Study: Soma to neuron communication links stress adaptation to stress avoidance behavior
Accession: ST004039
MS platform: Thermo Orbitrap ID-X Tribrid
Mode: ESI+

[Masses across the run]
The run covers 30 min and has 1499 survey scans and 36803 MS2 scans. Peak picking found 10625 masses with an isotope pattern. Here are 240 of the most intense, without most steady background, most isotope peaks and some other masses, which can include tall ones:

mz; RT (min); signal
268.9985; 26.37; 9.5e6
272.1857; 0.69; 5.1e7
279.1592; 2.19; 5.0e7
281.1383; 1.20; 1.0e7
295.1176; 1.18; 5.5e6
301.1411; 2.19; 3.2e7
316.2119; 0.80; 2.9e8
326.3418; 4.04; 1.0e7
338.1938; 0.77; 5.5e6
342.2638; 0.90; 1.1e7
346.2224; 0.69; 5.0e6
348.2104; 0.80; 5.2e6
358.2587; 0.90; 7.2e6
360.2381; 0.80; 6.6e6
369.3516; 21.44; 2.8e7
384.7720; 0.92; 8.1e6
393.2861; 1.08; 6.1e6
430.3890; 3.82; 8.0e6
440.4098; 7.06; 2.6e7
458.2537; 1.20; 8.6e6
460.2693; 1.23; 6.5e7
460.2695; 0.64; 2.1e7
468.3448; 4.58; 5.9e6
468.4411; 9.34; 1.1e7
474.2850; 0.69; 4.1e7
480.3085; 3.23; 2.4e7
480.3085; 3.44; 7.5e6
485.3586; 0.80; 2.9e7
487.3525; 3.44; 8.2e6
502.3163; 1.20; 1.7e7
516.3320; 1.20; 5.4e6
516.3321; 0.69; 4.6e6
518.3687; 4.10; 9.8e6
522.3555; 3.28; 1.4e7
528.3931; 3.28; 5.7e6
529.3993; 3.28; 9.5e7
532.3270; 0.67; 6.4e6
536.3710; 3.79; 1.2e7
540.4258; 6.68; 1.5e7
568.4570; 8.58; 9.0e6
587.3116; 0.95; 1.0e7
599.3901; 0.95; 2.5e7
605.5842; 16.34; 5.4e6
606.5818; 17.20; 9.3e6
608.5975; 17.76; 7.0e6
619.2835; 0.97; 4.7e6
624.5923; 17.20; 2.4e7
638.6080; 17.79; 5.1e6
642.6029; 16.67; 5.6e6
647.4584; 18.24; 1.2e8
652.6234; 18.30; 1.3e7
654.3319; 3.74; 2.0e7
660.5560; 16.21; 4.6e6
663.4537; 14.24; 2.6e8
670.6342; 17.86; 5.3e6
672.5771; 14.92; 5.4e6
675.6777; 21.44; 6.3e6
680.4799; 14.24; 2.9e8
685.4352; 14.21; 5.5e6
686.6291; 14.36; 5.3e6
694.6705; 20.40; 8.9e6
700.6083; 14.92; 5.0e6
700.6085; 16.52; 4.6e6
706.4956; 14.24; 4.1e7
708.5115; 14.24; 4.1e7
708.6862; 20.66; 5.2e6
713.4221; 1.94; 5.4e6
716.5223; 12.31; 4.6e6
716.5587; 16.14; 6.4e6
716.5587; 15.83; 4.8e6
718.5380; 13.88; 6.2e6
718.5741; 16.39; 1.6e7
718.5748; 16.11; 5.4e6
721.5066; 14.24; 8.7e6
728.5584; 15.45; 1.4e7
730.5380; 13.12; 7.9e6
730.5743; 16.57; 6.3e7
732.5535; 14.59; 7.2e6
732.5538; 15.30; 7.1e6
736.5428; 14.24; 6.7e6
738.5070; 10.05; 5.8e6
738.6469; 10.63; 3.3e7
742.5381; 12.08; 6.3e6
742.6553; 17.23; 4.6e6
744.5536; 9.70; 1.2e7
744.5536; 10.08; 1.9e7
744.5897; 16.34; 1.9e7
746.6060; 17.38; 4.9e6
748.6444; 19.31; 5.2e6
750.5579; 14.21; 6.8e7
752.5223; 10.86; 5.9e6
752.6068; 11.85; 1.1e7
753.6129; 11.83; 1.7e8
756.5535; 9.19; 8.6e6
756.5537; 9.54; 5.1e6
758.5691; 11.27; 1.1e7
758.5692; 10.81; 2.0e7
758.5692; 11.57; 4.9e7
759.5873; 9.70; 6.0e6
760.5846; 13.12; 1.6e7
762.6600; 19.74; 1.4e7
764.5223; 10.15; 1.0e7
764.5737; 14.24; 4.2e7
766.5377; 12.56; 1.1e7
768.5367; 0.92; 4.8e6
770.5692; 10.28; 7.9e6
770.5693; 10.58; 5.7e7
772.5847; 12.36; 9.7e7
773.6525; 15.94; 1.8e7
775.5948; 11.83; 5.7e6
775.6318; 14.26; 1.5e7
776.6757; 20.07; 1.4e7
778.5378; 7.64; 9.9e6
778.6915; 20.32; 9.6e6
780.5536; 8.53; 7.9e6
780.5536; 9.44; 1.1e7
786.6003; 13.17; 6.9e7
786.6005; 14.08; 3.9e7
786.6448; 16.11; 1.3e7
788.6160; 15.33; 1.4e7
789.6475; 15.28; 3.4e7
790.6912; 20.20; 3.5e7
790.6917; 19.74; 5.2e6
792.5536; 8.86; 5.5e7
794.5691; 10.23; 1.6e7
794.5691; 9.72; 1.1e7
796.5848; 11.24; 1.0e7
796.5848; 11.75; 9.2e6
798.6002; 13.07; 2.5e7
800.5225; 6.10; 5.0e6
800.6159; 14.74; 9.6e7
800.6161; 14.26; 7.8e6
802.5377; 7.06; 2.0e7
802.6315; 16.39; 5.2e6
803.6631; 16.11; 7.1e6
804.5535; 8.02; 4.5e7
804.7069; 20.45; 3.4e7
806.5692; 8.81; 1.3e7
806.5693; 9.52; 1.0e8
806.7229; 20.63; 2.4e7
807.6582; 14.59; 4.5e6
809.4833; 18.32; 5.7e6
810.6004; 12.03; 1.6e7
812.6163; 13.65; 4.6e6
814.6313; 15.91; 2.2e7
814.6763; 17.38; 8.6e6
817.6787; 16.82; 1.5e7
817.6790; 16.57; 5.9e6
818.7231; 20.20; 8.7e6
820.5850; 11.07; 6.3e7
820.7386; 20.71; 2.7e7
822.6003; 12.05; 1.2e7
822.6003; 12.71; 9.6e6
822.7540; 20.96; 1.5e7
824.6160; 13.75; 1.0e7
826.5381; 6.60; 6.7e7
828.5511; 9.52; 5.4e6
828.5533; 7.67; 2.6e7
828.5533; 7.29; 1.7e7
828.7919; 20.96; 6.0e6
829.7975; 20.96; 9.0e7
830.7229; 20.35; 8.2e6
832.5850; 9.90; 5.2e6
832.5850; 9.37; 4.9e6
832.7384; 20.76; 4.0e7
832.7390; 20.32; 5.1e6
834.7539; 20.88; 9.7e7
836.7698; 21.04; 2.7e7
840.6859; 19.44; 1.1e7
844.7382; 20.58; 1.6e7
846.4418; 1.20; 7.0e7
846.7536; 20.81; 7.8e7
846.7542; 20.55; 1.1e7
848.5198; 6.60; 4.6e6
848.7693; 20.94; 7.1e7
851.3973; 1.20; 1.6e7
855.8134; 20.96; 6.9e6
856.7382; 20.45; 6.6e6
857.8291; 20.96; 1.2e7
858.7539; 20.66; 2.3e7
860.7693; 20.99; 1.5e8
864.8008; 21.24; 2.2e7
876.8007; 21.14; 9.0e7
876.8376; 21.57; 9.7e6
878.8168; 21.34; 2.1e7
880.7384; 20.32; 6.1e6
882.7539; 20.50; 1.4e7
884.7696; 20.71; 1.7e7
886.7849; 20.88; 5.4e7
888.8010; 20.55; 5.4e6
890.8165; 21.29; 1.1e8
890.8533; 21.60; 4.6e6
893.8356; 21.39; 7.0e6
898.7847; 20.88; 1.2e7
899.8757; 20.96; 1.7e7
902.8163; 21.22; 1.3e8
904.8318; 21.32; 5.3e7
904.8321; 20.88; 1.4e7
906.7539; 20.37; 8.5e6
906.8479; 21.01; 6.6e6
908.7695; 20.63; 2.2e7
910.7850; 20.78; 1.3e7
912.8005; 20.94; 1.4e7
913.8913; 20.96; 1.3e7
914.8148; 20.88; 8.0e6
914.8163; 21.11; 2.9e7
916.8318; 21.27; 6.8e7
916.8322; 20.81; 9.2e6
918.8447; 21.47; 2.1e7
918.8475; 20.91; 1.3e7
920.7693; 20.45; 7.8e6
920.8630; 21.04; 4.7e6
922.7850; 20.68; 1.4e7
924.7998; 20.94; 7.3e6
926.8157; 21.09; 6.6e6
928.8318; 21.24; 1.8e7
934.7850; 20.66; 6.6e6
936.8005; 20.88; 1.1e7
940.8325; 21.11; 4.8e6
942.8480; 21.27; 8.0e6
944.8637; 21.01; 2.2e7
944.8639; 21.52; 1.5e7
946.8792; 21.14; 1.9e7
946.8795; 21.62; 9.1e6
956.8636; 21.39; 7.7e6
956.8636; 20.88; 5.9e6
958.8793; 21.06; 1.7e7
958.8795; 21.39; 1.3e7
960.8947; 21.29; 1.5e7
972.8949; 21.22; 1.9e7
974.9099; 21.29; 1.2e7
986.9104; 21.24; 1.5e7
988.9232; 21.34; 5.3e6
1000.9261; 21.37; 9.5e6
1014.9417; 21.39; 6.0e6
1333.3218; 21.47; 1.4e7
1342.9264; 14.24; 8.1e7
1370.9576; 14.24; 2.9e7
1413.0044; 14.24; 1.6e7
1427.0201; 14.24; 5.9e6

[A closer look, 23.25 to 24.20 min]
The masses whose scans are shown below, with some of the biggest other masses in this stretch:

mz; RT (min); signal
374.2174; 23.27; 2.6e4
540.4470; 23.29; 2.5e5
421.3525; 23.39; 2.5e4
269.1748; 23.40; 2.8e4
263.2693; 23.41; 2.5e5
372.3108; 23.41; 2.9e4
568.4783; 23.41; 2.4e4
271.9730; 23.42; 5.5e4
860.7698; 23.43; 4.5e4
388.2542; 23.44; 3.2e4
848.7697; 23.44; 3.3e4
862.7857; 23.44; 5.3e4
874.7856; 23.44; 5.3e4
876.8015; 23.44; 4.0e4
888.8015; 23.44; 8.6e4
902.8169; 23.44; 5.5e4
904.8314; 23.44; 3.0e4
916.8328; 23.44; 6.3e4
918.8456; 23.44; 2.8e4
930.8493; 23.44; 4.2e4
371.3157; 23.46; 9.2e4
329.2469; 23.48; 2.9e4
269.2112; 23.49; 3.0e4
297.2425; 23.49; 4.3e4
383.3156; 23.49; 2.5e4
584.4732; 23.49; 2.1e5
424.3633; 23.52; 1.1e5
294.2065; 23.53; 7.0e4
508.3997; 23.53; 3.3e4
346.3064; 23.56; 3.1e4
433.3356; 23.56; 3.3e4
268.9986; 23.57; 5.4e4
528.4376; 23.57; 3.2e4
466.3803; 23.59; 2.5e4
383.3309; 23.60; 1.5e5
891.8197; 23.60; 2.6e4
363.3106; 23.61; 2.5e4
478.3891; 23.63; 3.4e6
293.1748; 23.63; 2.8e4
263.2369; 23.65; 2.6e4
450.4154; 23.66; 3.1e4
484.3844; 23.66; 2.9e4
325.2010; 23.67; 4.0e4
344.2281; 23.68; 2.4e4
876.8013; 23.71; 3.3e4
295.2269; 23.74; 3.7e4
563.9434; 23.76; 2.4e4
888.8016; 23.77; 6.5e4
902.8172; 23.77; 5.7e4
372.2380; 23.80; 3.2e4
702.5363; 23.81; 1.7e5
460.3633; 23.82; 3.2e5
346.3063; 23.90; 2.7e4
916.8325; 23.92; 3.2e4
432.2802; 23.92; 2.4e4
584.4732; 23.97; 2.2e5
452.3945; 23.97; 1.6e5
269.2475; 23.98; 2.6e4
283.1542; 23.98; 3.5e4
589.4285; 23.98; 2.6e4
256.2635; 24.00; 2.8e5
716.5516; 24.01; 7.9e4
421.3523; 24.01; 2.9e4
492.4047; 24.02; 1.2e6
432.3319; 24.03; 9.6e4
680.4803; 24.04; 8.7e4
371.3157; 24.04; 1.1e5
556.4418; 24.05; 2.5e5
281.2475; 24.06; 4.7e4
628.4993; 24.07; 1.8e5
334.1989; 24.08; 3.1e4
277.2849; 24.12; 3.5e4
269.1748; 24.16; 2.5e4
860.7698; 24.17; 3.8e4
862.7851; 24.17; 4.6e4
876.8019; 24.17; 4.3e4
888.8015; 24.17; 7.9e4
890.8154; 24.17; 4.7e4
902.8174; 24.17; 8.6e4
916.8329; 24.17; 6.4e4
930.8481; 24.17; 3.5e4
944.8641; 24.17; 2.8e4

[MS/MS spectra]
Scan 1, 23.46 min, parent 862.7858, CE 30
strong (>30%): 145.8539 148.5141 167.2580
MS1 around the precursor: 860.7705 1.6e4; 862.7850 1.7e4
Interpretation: Best ion formula, uncertain: C54H104NO6+. A better scan would help confirm this. Much of the strong signal is not assigned to this ion.

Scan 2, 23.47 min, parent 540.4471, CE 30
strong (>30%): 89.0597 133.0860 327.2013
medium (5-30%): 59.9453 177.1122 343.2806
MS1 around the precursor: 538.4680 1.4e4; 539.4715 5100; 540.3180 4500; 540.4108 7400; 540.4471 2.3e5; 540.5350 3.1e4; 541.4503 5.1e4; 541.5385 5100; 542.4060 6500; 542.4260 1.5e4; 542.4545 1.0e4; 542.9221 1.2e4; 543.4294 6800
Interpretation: Tentatively CCCCCCCCCCCCCCOCCOCCOCCOCCOCCOCCOCCO or a related isomer (C28H58O8, [M+NH4]+). Class: Organooxygen compounds.
Assigned peaks: m/z 327.2013 C14H31O8+

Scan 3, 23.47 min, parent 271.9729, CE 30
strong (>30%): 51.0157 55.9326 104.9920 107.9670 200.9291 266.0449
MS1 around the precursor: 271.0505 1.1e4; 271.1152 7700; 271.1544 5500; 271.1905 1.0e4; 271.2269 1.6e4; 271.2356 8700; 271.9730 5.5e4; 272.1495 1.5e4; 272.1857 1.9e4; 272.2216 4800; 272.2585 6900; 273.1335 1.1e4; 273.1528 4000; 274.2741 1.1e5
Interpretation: Likely salt cluster ion: C4H6NO7Na4+. A better scan would help confirm this. The spectrum may be mixed.

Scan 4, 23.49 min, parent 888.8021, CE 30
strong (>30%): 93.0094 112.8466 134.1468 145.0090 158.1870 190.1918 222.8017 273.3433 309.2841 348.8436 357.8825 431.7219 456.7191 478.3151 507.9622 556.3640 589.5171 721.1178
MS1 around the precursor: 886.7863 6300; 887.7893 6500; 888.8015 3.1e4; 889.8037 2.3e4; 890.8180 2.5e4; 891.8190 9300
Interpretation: Best ion formula, uncertain: C56H106NO6+. Much of the strong signal is not assigned to this ion.

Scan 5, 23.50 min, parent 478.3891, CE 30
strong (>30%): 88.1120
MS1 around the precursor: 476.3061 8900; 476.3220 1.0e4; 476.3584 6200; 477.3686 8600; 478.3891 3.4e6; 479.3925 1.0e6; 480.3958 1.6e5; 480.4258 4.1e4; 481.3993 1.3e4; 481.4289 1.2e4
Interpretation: Ion formula C29H52NO4+; adduct and structure open. Class: Steroids and steroid derivatives. A better scan would help confirm this.
Assigned peaks: m/z 88.1120 C5H14N+

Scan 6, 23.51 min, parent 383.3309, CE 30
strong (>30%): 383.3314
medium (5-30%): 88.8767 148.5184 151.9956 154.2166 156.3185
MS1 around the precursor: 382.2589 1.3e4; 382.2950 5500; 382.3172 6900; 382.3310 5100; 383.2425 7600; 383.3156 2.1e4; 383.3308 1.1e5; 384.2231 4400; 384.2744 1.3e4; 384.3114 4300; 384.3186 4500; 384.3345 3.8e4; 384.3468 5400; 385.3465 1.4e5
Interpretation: Ion formula C27H43O+; adduct and structure open. A better scan would help confirm this.

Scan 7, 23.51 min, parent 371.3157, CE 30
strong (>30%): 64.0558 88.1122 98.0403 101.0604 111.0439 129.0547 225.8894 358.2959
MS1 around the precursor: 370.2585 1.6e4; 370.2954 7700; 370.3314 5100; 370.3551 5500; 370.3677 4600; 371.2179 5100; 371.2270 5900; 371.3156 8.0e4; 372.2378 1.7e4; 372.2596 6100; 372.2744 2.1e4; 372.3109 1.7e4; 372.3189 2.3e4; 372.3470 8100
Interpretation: Best ion formula, uncertain: C22H43O4+.
Assigned peaks: m/z 129.0547 C6H9O3+; m/z 111.0439 C6H7O2+; m/z 101.0604 C5H9O2+

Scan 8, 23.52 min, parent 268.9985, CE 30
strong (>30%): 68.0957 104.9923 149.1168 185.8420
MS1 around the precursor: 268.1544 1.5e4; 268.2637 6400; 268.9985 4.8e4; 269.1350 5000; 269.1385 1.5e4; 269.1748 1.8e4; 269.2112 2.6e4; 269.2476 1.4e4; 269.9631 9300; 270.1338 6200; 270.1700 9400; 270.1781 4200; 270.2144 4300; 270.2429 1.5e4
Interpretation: Likely salt cluster ion: C6H9O6Na4+. A better scan would help confirm this. The spectrum may be mixed.

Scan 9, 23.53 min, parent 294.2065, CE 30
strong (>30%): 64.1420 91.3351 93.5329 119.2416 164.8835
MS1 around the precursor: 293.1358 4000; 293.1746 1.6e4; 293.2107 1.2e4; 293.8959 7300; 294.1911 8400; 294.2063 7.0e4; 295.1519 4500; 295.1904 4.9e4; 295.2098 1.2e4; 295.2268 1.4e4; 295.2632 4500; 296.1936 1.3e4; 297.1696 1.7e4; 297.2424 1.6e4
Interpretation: Best ion formula, uncertain: C17H28NO3+. A better scan would help confirm this. Much of the strong signal is not assigned to this ion.

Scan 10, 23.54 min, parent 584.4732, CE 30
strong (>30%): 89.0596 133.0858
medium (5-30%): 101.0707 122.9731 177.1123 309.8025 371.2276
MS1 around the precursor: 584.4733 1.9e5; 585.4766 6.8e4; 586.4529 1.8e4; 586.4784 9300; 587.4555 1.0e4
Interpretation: Tentatively CCCCCCCCCCCCCCOCCOCCOCCOCCOCCOCCOCCOCCO or a related isomer (C30H62O9, [M+NH4]+). Class: Organooxygen compounds.
Assigned peaks: m/z 371.2276 C16H35O9+; m/z 177.1123 C8H17O4+; m/z 133.0858 C6H13O3+; m/z 89.0596 C4H9O2+

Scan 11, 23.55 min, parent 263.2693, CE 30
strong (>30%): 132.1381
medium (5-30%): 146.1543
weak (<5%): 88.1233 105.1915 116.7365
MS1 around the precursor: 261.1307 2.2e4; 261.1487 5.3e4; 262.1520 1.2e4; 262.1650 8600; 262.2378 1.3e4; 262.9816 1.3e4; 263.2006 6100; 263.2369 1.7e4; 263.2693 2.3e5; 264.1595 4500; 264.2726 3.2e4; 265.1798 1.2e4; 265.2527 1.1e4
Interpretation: Best ion formula, uncertain: C14H35N2O2+. A better scan would help confirm this.
Assigned peaks: m/z 146.1543 C8H20NO+; m/z 132.1381 C7H18NO+

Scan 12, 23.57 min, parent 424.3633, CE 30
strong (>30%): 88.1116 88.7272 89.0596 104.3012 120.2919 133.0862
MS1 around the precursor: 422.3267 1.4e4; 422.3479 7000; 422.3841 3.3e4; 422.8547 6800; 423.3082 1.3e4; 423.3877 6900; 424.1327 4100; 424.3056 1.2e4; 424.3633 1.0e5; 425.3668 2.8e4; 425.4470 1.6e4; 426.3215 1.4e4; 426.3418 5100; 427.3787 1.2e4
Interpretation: Best ion formula, uncertain: C22H50NO6+.

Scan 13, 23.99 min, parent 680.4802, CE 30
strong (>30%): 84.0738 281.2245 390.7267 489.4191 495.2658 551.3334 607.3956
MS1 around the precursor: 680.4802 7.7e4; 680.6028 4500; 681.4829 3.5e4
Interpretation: Best ion formula, uncertain: C42H67NO4P+. A better scan would help confirm this.

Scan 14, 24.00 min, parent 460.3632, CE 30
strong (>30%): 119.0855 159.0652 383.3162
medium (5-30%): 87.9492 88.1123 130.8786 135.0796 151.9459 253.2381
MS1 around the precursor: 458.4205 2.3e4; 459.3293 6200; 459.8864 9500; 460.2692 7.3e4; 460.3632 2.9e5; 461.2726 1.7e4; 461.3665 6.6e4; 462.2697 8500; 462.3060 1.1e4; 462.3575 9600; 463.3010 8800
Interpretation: Best ion formula, uncertain: C25H50NO6+.
Assigned peaks: m/z 159.0652 C7H11O4+; m/z 135.0796 C9H11O+; m/z 119.0855 C9H11+

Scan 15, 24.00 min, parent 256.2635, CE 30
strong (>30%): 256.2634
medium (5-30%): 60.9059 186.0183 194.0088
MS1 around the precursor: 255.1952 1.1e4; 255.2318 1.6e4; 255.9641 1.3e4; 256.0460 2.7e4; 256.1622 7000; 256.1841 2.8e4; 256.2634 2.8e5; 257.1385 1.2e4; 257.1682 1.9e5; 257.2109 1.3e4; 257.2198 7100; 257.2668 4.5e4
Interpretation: Best ion formula, uncertain: C16H34NO+. A better scan would help confirm this.

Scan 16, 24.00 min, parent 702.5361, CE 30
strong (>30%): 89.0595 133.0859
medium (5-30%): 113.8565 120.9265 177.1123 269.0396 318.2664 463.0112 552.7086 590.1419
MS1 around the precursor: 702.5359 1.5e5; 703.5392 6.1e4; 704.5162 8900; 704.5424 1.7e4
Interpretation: Best ion formula, uncertain: C35H76NO12+. A better scan would help confirm this.
Assigned peaks: m/z 177.1123 C8H17O4+; m/z 133.0859 C6H13O3+; m/z 89.0595 C4H9O2+

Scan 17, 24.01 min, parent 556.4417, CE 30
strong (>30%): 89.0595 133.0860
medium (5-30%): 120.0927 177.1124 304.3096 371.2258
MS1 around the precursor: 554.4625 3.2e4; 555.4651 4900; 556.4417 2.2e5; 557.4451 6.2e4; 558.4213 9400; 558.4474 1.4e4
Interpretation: [M+NH4]+ of C28H58O9; probably Octaethylene glycol monododecyl ether, CCCCCCCCCCCCOCCOCCOCCOCCOCCOCCOCCOCCO or a near isomer. Class: Organooxygen compounds.
Assigned peaks: m/z 177.1124 C8H17O4+; m/z 133.0860 C6H13O3+; m/z 89.0595 C4H9O2+

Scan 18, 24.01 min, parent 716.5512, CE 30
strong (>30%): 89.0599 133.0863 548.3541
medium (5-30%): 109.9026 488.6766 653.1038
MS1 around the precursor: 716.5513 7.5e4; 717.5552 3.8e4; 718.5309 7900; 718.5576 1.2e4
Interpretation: C36H78NO12+; most likely C36H74O12 as [M+NH4]+. No structure assigned. A better scan would help confirm this.
Assigned peaks: m/z 133.0863 C6H13O3+; m/z 89.0599 C4H9O2+
Ranked candidates for C36H74O12 [M+NH4]+: CCCCCCCCCCCCCCOCCOCCOCCOCCOCCOCCOCCOCCOCCOCCOCCO 0.42; something else 0.58

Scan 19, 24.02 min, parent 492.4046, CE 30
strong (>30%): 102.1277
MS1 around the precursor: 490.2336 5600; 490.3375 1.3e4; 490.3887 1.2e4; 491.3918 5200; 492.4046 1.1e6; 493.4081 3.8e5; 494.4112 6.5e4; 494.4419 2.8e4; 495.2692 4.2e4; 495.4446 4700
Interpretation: Best ion formula, uncertain: C30H54NO4+.
Assigned peaks: m/z 102.1277 C6H16N+

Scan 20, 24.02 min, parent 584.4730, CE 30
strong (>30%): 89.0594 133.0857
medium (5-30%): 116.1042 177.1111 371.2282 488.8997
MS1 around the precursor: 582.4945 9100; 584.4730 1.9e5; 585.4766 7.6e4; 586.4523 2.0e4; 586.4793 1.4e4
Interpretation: Tentatively CCCCCCCCCCCCCCOCCOCCOCCOCCOCCOCCOCCOCCO or a related isomer (C30H62O9, [M+NH4]+). Class: Organooxygen compounds.
Assigned peaks: m/z 177.1111 C8H17O4+; m/z 133.0857 C6H13O3+; m/z 89.0594 C4H9O2+

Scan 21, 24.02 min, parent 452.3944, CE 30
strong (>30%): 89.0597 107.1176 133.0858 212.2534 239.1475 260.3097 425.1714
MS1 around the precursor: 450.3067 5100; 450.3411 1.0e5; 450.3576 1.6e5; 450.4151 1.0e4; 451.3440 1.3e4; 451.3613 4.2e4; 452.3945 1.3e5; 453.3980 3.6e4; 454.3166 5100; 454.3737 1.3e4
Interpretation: C24H54NO6+; most likely C24H50O6 as [M+NH4]+. No structure assigned.

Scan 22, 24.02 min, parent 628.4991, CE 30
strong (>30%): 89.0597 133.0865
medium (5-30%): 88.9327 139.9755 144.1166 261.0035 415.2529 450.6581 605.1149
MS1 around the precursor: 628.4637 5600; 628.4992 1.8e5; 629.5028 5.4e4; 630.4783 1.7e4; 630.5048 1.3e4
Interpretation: Best ion formula, uncertain: C32H70NO10+. A better scan would help confirm this.
Assigned peaks: m/z 415.2529 C18H39O10+; m/z 133.0865 C6H13O3+; m/z 89.0597 C4H9O2+
Ranked candidates for C32H66O10 [M+NH4]+: CCCCCCCCCCCCCCOCCOCCOCCOCCOCCOCCOCCOCCOCCO 0.17; CCCCCCCCOCCOCCOCCOCCOCCOCCOCCOCCOCCOCCCCCC 0.04; CCCCCCCOCCOCCOCCOCCOCCOCCOCCOCCOCCOCCCCCCC 0.03; something else 0.76

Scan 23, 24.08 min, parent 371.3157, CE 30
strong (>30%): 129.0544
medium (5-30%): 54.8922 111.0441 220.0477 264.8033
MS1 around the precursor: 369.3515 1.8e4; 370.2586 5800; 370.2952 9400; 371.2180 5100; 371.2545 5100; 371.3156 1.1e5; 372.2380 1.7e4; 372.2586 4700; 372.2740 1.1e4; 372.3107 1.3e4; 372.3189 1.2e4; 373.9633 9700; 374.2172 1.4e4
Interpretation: Best ion formula, uncertain: C22H43O4+.
Assigned peaks: m/z 129.0544 C6H9O3+; m/z 111.0441 C6H7O2+

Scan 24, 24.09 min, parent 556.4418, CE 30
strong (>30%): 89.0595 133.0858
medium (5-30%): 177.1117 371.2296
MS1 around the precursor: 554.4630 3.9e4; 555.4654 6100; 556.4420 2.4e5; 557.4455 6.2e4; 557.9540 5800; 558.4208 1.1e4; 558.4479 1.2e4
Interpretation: [M+NH4]+ of C28H58O9; probably Octaethylene glycol monododecyl ether, CCCCCCCCCCCCOCCOCCOCCOCCOCCOCCOCCOCCO or a near isomer. Class: Organooxygen compounds.
Assigned peaks: m/z 177.1117 C8H17O4+; m/z 133.0858 C6H13O3+; m/z 89.0595 C4H9O2+

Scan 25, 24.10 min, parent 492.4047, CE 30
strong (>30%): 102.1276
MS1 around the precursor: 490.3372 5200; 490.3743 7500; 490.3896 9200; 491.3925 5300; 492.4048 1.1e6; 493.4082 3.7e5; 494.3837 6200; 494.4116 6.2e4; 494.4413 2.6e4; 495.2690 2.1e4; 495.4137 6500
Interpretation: Best ion formula, uncertain: C30H54NO4+.
Assigned peaks: m/z 102.1276 C6H16N+

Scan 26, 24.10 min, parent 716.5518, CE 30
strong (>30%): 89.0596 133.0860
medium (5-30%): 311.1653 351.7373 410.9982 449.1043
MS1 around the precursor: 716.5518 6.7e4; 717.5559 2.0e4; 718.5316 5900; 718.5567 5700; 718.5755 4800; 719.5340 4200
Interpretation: Best ion formula, uncertain: C36H78NO12+.
Assigned peaks: m/z 133.0860 C6H13O3+; m/z 89.0596 C4H9O2+

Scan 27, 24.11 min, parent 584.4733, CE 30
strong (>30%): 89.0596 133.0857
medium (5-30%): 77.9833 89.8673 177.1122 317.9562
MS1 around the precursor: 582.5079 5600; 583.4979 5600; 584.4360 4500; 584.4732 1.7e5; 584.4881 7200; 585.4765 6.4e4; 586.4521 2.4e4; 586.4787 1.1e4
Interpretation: Tentatively CCCCCCCCCCCCCCOCCOCCOCCOCCOCCOCCOCCOCCO or a related isomer (C30H62O9, [M+NH4]+). Class: Organooxygen compounds.
Assigned peaks: m/z 177.1122 C8H17O4+; m/z 133.0857 C6H13O3+; m/z 89.0596 C4H9O2+

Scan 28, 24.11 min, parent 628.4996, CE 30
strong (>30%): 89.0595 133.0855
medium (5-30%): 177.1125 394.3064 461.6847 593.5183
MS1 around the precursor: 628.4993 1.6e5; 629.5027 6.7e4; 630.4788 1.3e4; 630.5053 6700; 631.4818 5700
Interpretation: Tentatively CCCCCCCCCCCCCCOCCOCCOCCOCCOCCOCCOCCOCCOCCO or a related isomer (C32H66O10, [M+NH4]+). Class: Organooxygen compounds.
Assigned peaks: m/z 177.1125 C8H17O4+; m/z 133.0855 C6H13O3+; m/z 89.0595 C4H9O2+

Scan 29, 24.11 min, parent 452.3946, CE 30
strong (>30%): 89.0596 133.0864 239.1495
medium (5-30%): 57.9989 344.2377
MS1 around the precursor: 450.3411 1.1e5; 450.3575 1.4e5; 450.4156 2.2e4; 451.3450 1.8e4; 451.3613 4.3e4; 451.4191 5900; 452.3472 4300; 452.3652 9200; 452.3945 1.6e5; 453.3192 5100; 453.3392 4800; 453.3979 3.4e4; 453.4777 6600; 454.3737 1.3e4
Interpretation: Best ion formula, uncertain: C24H54NO6+.
Assigned peaks: m/z 239.1495 C10H23O6+
Ranked candidates for C24H50O6 [M+NH4]+: CCCCCCCCCCCCCCOCCOCCOCCOCCOCCO 0.18; something else 0.82

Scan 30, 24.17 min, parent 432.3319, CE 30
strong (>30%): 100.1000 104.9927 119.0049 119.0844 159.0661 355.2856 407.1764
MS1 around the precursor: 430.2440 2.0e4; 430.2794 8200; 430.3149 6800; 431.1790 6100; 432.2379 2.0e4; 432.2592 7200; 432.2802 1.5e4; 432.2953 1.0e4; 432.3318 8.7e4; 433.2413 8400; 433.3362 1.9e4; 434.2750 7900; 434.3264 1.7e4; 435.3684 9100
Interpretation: Ion formula C23H46NO6+; adduct and structure open. A better scan would help confirm this.

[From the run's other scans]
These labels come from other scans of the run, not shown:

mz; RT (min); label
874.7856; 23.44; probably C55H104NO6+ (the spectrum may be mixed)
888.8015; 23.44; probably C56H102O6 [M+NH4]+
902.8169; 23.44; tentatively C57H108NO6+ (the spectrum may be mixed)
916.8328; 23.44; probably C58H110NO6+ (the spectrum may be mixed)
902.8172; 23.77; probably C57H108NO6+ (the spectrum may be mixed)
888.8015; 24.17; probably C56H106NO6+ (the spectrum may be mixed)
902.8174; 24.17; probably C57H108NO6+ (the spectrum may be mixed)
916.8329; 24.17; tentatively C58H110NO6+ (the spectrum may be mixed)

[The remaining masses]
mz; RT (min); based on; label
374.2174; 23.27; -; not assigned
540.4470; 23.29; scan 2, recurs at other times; tentatively CCCCCCCCCCCCCCOCCOCCOCCOCCOCCOCCOCCO or an isomer, C28H58O8 [M+NH4]+, usually a lab contaminant (perhaps background, or a peak's tail)
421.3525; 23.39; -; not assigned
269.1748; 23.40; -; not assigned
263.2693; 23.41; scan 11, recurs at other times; tentatively C14H35N2O2+ (perhaps background, or a peak's tail)
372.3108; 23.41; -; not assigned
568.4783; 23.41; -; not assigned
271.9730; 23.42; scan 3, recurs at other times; probably a salt cluster ion (perhaps background, or a peak's tail)
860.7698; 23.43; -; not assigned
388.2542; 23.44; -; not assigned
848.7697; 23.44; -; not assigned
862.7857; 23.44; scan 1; tentatively C54H104NO6+ (the spectrum may be mixed)
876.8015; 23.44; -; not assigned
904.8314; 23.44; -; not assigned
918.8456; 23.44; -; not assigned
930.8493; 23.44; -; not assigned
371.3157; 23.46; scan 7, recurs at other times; tentatively C22H43O4+ (perhaps background, or a peak's tail)
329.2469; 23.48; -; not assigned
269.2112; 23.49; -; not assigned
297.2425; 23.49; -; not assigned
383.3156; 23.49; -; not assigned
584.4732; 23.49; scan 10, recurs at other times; tentatively CCCCCCCCCCCCCCOCCOCCOCCOCCOCCOCCOCCOCCO or an isomer, C30H62O9 [M+NH4]+, usually a lab contaminant (perhaps background, or a peak's tail)
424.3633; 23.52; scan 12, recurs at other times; tentatively C22H50NO6+ (perhaps background, or a peak's tail)
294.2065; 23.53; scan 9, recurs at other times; tentatively C17H28NO3+ (the spectrum may be mixed) (perhaps background, or a peak's tail)
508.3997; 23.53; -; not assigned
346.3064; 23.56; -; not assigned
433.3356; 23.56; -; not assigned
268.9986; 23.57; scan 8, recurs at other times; probably a salt cluster ion (perhaps background, or a peak's tail)
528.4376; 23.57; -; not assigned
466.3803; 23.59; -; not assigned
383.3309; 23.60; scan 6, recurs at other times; probably C27H43O+ (perhaps background, or a peak's tail)
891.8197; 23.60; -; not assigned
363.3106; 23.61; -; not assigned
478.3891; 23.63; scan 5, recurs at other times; probably C29H52NO4+ (perhaps background, or a peak's tail)
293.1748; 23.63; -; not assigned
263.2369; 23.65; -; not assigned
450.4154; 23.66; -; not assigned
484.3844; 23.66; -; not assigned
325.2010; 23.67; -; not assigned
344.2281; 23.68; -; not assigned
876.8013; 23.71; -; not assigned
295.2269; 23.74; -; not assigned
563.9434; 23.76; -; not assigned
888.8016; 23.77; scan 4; tentatively C56H106NO6+ (the spectrum may be mixed)
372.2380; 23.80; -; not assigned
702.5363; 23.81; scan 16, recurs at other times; tentatively C35H76NO12+ (perhaps background, or a peak's tail)
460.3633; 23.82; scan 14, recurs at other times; tentatively C25H50NO6+ (perhaps background, or a peak's tail)
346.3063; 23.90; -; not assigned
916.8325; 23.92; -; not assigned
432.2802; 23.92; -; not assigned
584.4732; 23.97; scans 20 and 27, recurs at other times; tentatively CCCCCCCCCCCCCCOCCOCCOCCOCCOCCOCCOCCOCCO or an isomer, C30H62O9 [M+NH4]+, usually a lab contaminant (perhaps background, or a peak's tail)
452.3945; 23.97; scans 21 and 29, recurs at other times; probably C24H50O6 [M+NH4]+ (perhaps background, or a peak's tail)
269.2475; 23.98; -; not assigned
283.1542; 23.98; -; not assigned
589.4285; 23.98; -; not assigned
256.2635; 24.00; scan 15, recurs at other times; tentatively C16H34NO+ (perhaps background, or a peak's tail)
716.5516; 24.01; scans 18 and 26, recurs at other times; probably C36H74O12 [M+NH4]+ (perhaps background, or a peak's tail)
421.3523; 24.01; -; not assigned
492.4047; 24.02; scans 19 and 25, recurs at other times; tentatively C30H54NO4+ (perhaps background, or a peak's tail)
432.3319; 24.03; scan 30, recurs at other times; probably C23H46NO6+ (perhaps background, or a peak's tail)
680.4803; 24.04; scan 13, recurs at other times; tentatively C42H67NO4P+ (perhaps background, or a peak's tail)
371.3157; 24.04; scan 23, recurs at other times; tentatively C22H43O4+ (perhaps background, or a peak's tail)
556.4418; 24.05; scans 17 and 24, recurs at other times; likely Octaethylene glycol monododecyl ether or an isomer, C28H58O9 [M+NH4]+, usually a lab contaminant (perhaps background, or a peak's tail)
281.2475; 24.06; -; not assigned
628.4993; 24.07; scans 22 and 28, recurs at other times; tentatively CCCCCCCCCCCCCCOCCOCCOCCOCCOCCOCCOCCOCCOCCO or an isomer, C32H66O10 [M+NH4]+, usually a lab contaminant (perhaps background, or a peak's tail)
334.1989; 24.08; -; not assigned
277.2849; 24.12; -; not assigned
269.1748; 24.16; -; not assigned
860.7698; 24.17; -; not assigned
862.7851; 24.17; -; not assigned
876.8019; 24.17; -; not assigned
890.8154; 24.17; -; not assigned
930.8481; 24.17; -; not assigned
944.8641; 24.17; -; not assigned